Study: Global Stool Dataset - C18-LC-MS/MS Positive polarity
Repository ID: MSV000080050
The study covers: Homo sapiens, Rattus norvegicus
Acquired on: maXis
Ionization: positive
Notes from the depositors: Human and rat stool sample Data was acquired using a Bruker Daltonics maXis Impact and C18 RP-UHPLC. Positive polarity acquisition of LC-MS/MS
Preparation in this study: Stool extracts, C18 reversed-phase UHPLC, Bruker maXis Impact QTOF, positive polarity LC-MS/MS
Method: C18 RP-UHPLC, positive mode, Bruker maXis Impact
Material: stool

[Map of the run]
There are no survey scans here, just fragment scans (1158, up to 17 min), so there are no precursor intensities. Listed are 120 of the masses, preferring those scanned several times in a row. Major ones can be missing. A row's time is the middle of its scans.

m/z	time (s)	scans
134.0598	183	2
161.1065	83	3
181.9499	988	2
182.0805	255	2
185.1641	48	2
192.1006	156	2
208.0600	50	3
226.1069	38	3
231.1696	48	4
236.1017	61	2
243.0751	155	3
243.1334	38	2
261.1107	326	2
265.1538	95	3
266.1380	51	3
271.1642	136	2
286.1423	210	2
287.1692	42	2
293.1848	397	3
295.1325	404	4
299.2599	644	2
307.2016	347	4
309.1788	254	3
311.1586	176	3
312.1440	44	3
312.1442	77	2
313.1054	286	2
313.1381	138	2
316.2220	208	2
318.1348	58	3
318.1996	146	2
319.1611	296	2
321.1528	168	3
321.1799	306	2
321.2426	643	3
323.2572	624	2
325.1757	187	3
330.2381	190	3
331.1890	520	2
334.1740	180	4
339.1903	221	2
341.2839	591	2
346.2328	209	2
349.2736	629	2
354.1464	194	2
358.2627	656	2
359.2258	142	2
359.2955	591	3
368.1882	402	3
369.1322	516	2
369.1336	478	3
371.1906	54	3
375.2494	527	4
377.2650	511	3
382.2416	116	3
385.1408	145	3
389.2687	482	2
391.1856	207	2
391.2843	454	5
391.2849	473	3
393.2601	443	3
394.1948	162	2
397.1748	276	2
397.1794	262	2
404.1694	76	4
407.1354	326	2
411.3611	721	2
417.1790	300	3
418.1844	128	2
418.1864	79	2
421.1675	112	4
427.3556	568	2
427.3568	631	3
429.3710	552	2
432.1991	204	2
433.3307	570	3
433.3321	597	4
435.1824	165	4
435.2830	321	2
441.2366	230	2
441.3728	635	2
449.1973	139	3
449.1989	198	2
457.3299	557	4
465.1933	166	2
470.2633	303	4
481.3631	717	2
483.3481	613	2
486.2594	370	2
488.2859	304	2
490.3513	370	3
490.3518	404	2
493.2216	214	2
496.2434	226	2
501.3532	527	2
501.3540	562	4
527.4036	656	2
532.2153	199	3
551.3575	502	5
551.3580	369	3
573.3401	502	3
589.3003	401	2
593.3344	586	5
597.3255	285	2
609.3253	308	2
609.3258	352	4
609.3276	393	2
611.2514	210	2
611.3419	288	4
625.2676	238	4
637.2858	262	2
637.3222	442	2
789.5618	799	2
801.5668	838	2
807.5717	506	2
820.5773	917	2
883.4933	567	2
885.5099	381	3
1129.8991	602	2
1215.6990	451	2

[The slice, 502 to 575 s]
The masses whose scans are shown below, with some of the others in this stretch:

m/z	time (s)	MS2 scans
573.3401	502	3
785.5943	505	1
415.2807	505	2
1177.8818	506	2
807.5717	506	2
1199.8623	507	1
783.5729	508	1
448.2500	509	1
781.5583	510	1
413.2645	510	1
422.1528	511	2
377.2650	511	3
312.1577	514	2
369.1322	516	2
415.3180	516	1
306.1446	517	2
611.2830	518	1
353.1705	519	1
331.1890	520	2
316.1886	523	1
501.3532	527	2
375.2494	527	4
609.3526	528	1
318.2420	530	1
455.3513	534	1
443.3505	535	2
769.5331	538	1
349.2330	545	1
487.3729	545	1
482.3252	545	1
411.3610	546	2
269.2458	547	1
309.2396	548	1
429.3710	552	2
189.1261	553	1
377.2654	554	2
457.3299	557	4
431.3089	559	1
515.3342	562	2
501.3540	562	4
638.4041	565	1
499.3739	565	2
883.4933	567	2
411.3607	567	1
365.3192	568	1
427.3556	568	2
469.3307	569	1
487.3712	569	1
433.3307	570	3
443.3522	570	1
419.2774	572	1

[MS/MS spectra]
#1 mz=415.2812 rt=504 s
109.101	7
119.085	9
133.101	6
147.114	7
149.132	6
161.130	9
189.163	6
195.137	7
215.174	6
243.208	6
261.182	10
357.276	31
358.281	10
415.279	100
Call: Ion formula C24H40NaO4+; adduct and structure open.
Peak formulas, by exact mass: 415.279 C24H40NaO4+ precursor; 195.137 C12H19O2+; 189.163 C14H21+; 149.132 C11H17+; 133.101 C10H13+; 119.085 C9H11+; 109.101 C8H13+

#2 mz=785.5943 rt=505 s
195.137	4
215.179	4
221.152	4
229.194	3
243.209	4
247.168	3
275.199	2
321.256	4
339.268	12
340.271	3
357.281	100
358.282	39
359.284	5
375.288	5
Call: Ion formula C48H81O8+; adduct and structure open.

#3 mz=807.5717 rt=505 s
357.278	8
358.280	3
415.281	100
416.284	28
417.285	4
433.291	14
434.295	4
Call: Ion formula C48H80NaO8+; adduct and structure open.
Peak formulas, by exact mass: 357.278 C24H37O2+

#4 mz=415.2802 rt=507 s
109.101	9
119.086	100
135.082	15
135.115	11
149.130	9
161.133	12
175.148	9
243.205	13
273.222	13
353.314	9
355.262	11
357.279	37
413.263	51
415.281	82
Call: Ion C24H40NaO4+, likely [M+Na]+ of C24H40O4; structure open. Likely class: Steroids and steroid derivatives.
Candidates for C24H40O4 [M+Na]+, with the chance of each: 11beta,12beta-Dihydroxy-5beta-cholan-24-oic Acid, CC(CCC(=O)O)C1CCC2C3CCC4CCCCC4(C)C3C(O)C(O)C12C 0.07; CC(CCC(=O)O)C1CCC2C3CCC4CC(O)CCC4(C)C3C(O)CC12C 0.06; 1beta,3alpha-Dihydroxy-5beta-cholan-24-oic Acid, CC(CCC(=O)O)C1CCC2C3CCC4CC(O)CC(O)C4(C)C3CCC12C 0.05; Deoxycholic acid, CC(CCC(=O)O)C1CCC2C3CCC4CC(O)CCC4(C)C3CC(O)C12C 0.04; Avideoxycholic acid, CC(CCC(=O)O)C1C(O)CC2C3CCC4CC(O)CCC4(C)C3CCC21C 0.04; something else 0.74
Peak formulas, by exact mass: 415.281 C24H40NaO4+ precursor; 357.279 C24H37O2+; 273.222 C19H29O+; 175.148 C13H19+; 119.086 C9H11+; 109.101 C8H13+

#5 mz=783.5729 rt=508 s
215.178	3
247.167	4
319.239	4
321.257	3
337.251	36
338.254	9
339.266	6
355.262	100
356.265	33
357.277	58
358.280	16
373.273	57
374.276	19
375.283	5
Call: [M+H]+ of C48H78O8; a weak lead is CC(CCC(=O)O)C1CCC2C3C(O)CC4CC(OC(=O)CCC(C)C5CCC6C7C(O)CC8CC(O)CCC8(C)C7CC(O)C56C)CCC4(C)C3CCC12C or something close to it.
Candidates for C48H78O8 [M+H]+, with the chance of each: CC(CCC(=O)O)C1CCC2C3C(O)CC4CC(OC(=O)CCC(C)C5CCC6C7C(O)CC8CC(O)CCC8(C)C7CC(O)C56C)CCC4(C)C3CCC12C 0.21; CC(CCC(=O)OC1CCC2(C)C(C1)CC(O)C1C2CC(O)C2(C)C(C(C)CCC(=O)O)CCC12)C1CCC2C3CCC4CC(O)CCC4(C)C3CC(O)C12C 0.10; CC(CCC(=O)OC1CCC2(C)C(C1)CC(O)C1C2CC(O)C2(C)C(C(C)CCC(=O)O)CCC12)C1CCC2C3C(O)CC4CC(O)CCC4(C)C3CCC12C 0.07; something else 0.62
Peak formulas, by exact mass: 373.273 C24H37O3+; 357.277 C24H37O2+; 355.262 C24H35O2+; 339.266 C24H35O+; 337.251 C24H33O+; 319.239 C24H31+

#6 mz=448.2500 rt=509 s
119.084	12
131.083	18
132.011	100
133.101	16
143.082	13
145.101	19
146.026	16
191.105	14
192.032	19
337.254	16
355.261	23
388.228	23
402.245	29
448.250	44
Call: Losses from the precursor: CH2O2 to 402.245, C2H4O2 to 388.228. By mass alone: 145.101 C11H13+, 133.101 C10H13+.

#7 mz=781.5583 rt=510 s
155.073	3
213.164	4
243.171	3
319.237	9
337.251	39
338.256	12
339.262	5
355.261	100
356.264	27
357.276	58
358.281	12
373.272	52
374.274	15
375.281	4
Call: Ion formula C48H77O8+; adduct and structure open.
Peak formulas, by exact mass: 373.272 C24H37O3+; 357.276 C24H37O2+; 355.261 C24H35O2+; 337.251 C24H33O+; 213.164 C16H21+

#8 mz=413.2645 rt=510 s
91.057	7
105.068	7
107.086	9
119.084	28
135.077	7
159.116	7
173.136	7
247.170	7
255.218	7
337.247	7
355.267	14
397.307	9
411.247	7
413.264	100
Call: Ion C24H38NaO4+, likely [M+Na]+ of C24H38O4; structure open.
Peak formulas, by exact mass: 413.264 C24H38NaO4+ precursor; 337.247 C22H34NaO+ (loss of C2H4O3); 247.170 C16H23O2+; 159.116 C12H15+; 135.077 C7H12NaO+; 107.086 C8H11+; 105.068 C8H9+

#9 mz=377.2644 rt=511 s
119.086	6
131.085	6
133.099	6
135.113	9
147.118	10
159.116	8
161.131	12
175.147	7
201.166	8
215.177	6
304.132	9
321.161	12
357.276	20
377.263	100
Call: By mass alone: 161.131 C12H17+, 159.116 C12H15+, 131.085 C10H11+, 119.086 C9H11+.

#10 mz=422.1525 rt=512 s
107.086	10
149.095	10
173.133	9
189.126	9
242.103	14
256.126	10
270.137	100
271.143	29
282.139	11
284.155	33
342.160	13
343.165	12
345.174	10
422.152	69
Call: Ion formula probably C20H25FN3O4S+.
Candidates for C20H24FN3O4S [M+H]+, with the chance of each: CC(C)c1nc(N(C)S(C)(=O)=O)nc(-c2ccc(F)cc2)c1C=CC1OCCO1 0.10; CCOC(=O)C=Cc1c(-c2ccc(F)cc2)nc(N(C)S(C)(=O)=O)nc1C(C)C 0.05; something else 0.85
Peak formulas, by exact mass: 422.152 C20H25FN3O4S+ precursor; 284.155 C17H19FN3+; 282.139 C17H17FN3+; 270.137 C16H17FN3+; 256.126 C12H19FN3S+; 149.095 C10H13O+

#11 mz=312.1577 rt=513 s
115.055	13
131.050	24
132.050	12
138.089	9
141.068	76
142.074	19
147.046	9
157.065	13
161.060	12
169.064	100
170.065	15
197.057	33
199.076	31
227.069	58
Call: Ion formula C19H22NO3+; adduct and structure open.
Peak formulas, by exact mass: 227.069 C14H11O3+ (loss of C5H11N); 169.064 C12H9O+; 161.060 C10H9O2+; 157.065 C11H9O+; 141.068 C11H9+; 115.055 C9H7+

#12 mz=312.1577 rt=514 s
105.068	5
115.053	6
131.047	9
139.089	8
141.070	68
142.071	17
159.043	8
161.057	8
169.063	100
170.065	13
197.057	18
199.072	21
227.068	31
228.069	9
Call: Ion formula C19H22NO3+; adduct and structure open. A better scan would help confirm this.
Peak formulas, by exact mass: 227.068 C14H11O3+ (loss of C5H11N); 169.063 C12H9O+; 159.043 C10H7O2+; 141.070 C11H9+; 115.053 C9H7+

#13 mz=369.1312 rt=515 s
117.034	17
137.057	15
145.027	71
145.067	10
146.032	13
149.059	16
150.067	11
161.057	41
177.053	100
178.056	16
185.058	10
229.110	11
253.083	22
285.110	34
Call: curcumin, COc1cc(C=CC(=O)CC(=O)C=Cc2ccc(O)c(OC)c2)ccc1O or a close isomer (C21H20O6, [M+H]+).
Candidates for C21H20O6 [M+H]+, with the chance of each: curcumin, COc1cc(C=CC(=O)CC(=O)C=Cc2ccc(O)c(OC)c2)ccc1O 0.41; something else 0.59
Peak formulas, by exact mass: 285.110 C17H17O4+ (loss of C4H4O2); 253.083 C16H13O3+; 185.058 C12H9O2+; 177.053 C10H9O3+; 149.059 C9H9O2+; 145.027 C9H5O2+; 117.034 C8H5O+

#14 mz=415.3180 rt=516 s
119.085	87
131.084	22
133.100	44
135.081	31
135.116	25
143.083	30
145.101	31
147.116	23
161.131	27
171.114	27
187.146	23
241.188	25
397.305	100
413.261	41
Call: Ion formula probably C27H43O3+.

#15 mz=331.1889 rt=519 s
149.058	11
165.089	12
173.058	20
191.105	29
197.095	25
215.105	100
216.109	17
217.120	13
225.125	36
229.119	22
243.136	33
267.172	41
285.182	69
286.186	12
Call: Neutral formula C20H26O4 ([M+H]+); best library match carnosol, SMILES CC(C)c1cc2c(c(O)c1O)C13CCCC(C)(C)C1CC2OC3=O.
Peak formulas, by exact mass: 285.182 C19H25O2+ (loss of CH2O2); 267.172 C19H23O+ (loss of CH2O2 + H2O); 243.136 C16H19O2+ (loss of C4H8O2); 225.125 C16H17O+; 217.120 C14H17O2+; 215.105 C14H15O2+; 197.095 C14H13O+; 191.105 C12H15O2+; 173.058 C11H9O2+; 165.089 C10H13O2+

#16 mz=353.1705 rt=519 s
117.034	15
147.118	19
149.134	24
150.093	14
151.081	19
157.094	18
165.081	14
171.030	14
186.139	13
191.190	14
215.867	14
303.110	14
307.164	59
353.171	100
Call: Elutes with scan 15, and together they fit one molecule, C20H26O4, as [M+H]+ there and [M+Na]+ here. The ion is then C20H26NaO4+.

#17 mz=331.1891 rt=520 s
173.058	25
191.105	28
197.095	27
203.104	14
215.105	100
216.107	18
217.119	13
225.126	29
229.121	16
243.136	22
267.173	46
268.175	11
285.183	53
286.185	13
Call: Neutral formula C20H26O4 ([M+H]+); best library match carnosol, SMILES CC(C)c1cc2c(c(O)c1O)C13CCCC(C)(C)C1CC2OC3=O.
Peak formulas, by exact mass: 285.183 C19H25O2+ (loss of CH2O2); 267.173 C19H23O+ (loss of CH2O2 + H2O); 243.136 C16H19O2+ (loss of C4H8O2); 229.121 C15H17O2+; 225.126 C16H17O+; 215.105 C14H15O2+; 203.104 C13H15O2+; 197.095 C14H13O+; 191.105 C12H15O2+; 173.058 C11H9O2+

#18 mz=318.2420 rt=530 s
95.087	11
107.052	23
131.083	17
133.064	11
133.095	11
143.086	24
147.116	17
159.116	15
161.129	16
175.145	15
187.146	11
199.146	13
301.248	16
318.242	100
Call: Ion formula probably C20H32NO2+.

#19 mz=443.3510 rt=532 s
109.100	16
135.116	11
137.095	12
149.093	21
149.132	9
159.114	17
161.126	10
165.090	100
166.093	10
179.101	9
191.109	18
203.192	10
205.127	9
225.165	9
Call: Ion formula C29H47O3+; adduct and structure open.
Peak formulas, by exact mass: 165.090 C10H13O2+; 149.132 C11H17+; 137.095 C9H13O+; 135.116 C10H15+; 109.100 C8H13+

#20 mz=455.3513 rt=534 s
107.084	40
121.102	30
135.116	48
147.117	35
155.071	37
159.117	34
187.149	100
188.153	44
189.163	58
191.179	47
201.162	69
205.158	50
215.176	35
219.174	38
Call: Ion formula C30H47O3+; adduct and structure open.
Peak formulas, by exact mass: 219.174 C15H23O+; 205.158 C14H21O+; 201.162 C15H21+; 191.179 C14H23+; 189.163 C14H21+; 187.149 C14H19+; 159.117 C12H15+; 147.117 C11H15+; 135.116 C10H15+; 121.102 C9H13+

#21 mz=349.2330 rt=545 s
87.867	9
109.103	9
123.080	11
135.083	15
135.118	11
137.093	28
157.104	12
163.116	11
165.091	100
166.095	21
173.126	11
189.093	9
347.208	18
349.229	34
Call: Ion formula probably C19H34NaO4+. This ion alone may not settle the call.
Peak formulas, by exact mass: 165.091 C10H13O2+; 137.093 C7H14NaO+; 123.080 C8H11O+

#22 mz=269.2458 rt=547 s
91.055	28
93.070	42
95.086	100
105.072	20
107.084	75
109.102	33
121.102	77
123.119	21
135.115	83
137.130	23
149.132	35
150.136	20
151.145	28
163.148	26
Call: Ion formula C17H33O2+; adduct and structure open.

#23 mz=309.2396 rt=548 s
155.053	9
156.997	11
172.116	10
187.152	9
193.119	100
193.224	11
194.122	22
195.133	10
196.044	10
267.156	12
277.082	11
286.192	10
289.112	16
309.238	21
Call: Ion formula probably C19H33O3+. A better scan would help confirm this. Some main peaks are unassigned, so the spectrum may be mixed.

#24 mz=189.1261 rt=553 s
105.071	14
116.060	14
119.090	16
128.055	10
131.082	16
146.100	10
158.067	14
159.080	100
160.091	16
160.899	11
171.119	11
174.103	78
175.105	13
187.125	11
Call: Ion formula probably C13H17O+.
Peak formulas, by exact mass: 159.080 C11H11O+ (loss of C2H6)

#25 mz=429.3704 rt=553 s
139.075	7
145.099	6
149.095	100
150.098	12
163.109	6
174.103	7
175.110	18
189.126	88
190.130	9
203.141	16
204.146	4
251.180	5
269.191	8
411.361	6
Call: Ion formula C29H49O2+; adduct and structure open.
Candidates for C29H48O2 [M+H]+, with the chance of each: CC(C)=CCCC(C)CCCC(C)CCCC1(C)CCc2c(C)c(O)c(C)c(C)c2O1 0.09; Cc1cc(C)c2c(c1C)OC(C)(CCCC(C)CCCC(C)CCCC1(C)CO1)CC2 (in silico) 0.06; Cc1cc(C)c2c(c1C)OC(C)(CCCC(C)CCCC(C)CCCC(C)C=O)CC2 (in silico) 0.04; something else 0.81
Peak formulas, by exact mass: 411.361 C29H47O+ (loss of H2O); 203.141 C14H19O+; 189.126 C13H17O+; 175.110 C12H15O+; 149.095 C10H13O+; 139.075 C8H11O2+

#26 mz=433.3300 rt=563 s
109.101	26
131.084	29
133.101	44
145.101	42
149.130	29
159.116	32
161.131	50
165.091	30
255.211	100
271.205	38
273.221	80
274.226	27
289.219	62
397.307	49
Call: Ion formula C27H45O4+; adduct and structure open.
Peak formulas, by exact mass: 397.307 C27H41O2+ (loss of 2 H2O); 273.221 C19H29O+; 271.205 C19H27O+; 255.211 C19H27+; 165.091 C10H13O2+; 161.131 C12H17+; 159.116 C12H15+; 145.101 C11H13+; 133.101 C10H13+; 109.101 C8H13+

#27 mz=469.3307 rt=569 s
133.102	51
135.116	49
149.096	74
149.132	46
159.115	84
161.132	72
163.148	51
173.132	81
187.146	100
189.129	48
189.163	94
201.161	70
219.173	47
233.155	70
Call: Ion formula probably C30H45O4+.
Peak formulas, by exact mass: 219.173 C15H23O+; 189.163 C14H21+; 173.132 C13H17+; 163.148 C12H19+; 161.132 C12H17+; 149.132 C11H17+; 149.096 C10H13O+; 135.116 C10H15+; 133.102 C10H13+

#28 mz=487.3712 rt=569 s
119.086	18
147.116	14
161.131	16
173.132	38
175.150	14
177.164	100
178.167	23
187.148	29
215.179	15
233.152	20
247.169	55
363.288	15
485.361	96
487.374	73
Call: By mass alone: 173.132 C13H17+, 147.116 C11H15+.

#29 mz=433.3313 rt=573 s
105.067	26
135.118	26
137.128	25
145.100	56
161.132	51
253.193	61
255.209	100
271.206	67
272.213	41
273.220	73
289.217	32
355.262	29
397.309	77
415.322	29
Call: Ion formula C27H45O4+; adduct and structure open.
Candidates for C27H44O4 [M+H]+, with the chance of each: Gitogenin, CC1CCC2(OC1)OC1CC3C4CCC5CC(O)C(O)CC5(C)C4CCC3(C)C1C2C 0.15; CC1CCC(C(C)C2CCC3C4CCC5CC(O)CCC5(C)C4CC(O)C23C)OC1=O 0.03; something else 0.82
Peak formulas, by exact mass: 415.322 C27H43O3+ (loss of H2O); 397.309 C27H41O2+ (loss of 2 H2O); 355.262 C24H35O2+; 289.217 C19H29O2+; 273.220 C19H29O+; 271.206 C19H27O+; 255.209 C19H27+; 161.132 C12H17+; 145.100 C11H13+

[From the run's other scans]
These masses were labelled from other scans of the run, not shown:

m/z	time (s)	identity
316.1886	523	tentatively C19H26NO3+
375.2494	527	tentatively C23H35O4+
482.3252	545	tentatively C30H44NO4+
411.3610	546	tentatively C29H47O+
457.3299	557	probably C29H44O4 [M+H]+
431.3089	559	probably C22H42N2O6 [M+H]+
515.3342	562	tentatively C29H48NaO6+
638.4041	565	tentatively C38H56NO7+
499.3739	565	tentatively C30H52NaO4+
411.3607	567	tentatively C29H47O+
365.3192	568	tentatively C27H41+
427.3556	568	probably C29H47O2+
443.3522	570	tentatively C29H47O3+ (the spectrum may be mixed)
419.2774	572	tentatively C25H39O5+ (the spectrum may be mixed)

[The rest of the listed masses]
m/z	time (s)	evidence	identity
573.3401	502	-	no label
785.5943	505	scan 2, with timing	probably [2M+H]+ of the molecule that gives 415.2807 (C24H40O4)
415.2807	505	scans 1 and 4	probably C24H40O4 [M+Na]+
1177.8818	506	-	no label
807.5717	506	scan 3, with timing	probably [2M+Na]+ of the molecule that gives 415.2807 (C24H40O4)
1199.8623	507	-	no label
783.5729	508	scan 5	tentatively CC(CCC(=O)O)C1CCC2C3C(O)CC4CC(OC(=O)CCC(C)C5CCC6C7C(O)CC8CC(O)CCC8(C)C7CC(O)C56C)CCC4(C)C3CCC12C or an isomer, C48H78O8 [M+H]+
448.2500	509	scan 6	no label
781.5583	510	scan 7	C48H77O8+
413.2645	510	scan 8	probably C24H38O4 [M+Na]+
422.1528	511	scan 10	tentatively C20H25FN3O4S+
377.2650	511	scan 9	no label
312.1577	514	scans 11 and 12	C19H22NO3+
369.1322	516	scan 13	curcumin or an isomer, C21H20O6 [M+H]+
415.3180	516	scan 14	tentatively C27H43O3+
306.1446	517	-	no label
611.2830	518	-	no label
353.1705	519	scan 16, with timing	probably [M+Na]+ of the molecule that gives 331.1890 (putatively carnosol)
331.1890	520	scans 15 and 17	putatively carnosol, C20H26O4 [M+H]+
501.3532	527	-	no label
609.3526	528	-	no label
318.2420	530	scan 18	tentatively C20H32NO2+
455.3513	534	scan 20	C30H47O3+
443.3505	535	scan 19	C29H47O3+
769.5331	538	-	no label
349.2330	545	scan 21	tentatively C19H34NaO4+
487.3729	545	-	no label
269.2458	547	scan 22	probably C17H33O2+
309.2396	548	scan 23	tentatively C19H33O3+ (the spectrum may be mixed)
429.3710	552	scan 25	C29H49O2+
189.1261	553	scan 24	tentatively C13H17O+
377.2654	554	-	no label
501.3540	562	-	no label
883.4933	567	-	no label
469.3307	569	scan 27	tentatively C30H45O4+
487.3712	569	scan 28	no label
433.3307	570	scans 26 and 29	C27H45O4+

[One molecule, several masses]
- At 505 s, 3 masses probably come from one molecule, C24H40O4: 415.2807 [M+Na]+, 785.5943 [2M+H]+ and 807.5717 [2M+Na]+.
- At 520 s, 2 masses probably come from one molecule, putatively carnosol (C20H26O4): 331.1890 [M+H]+ and 353.1705 [M+Na]+.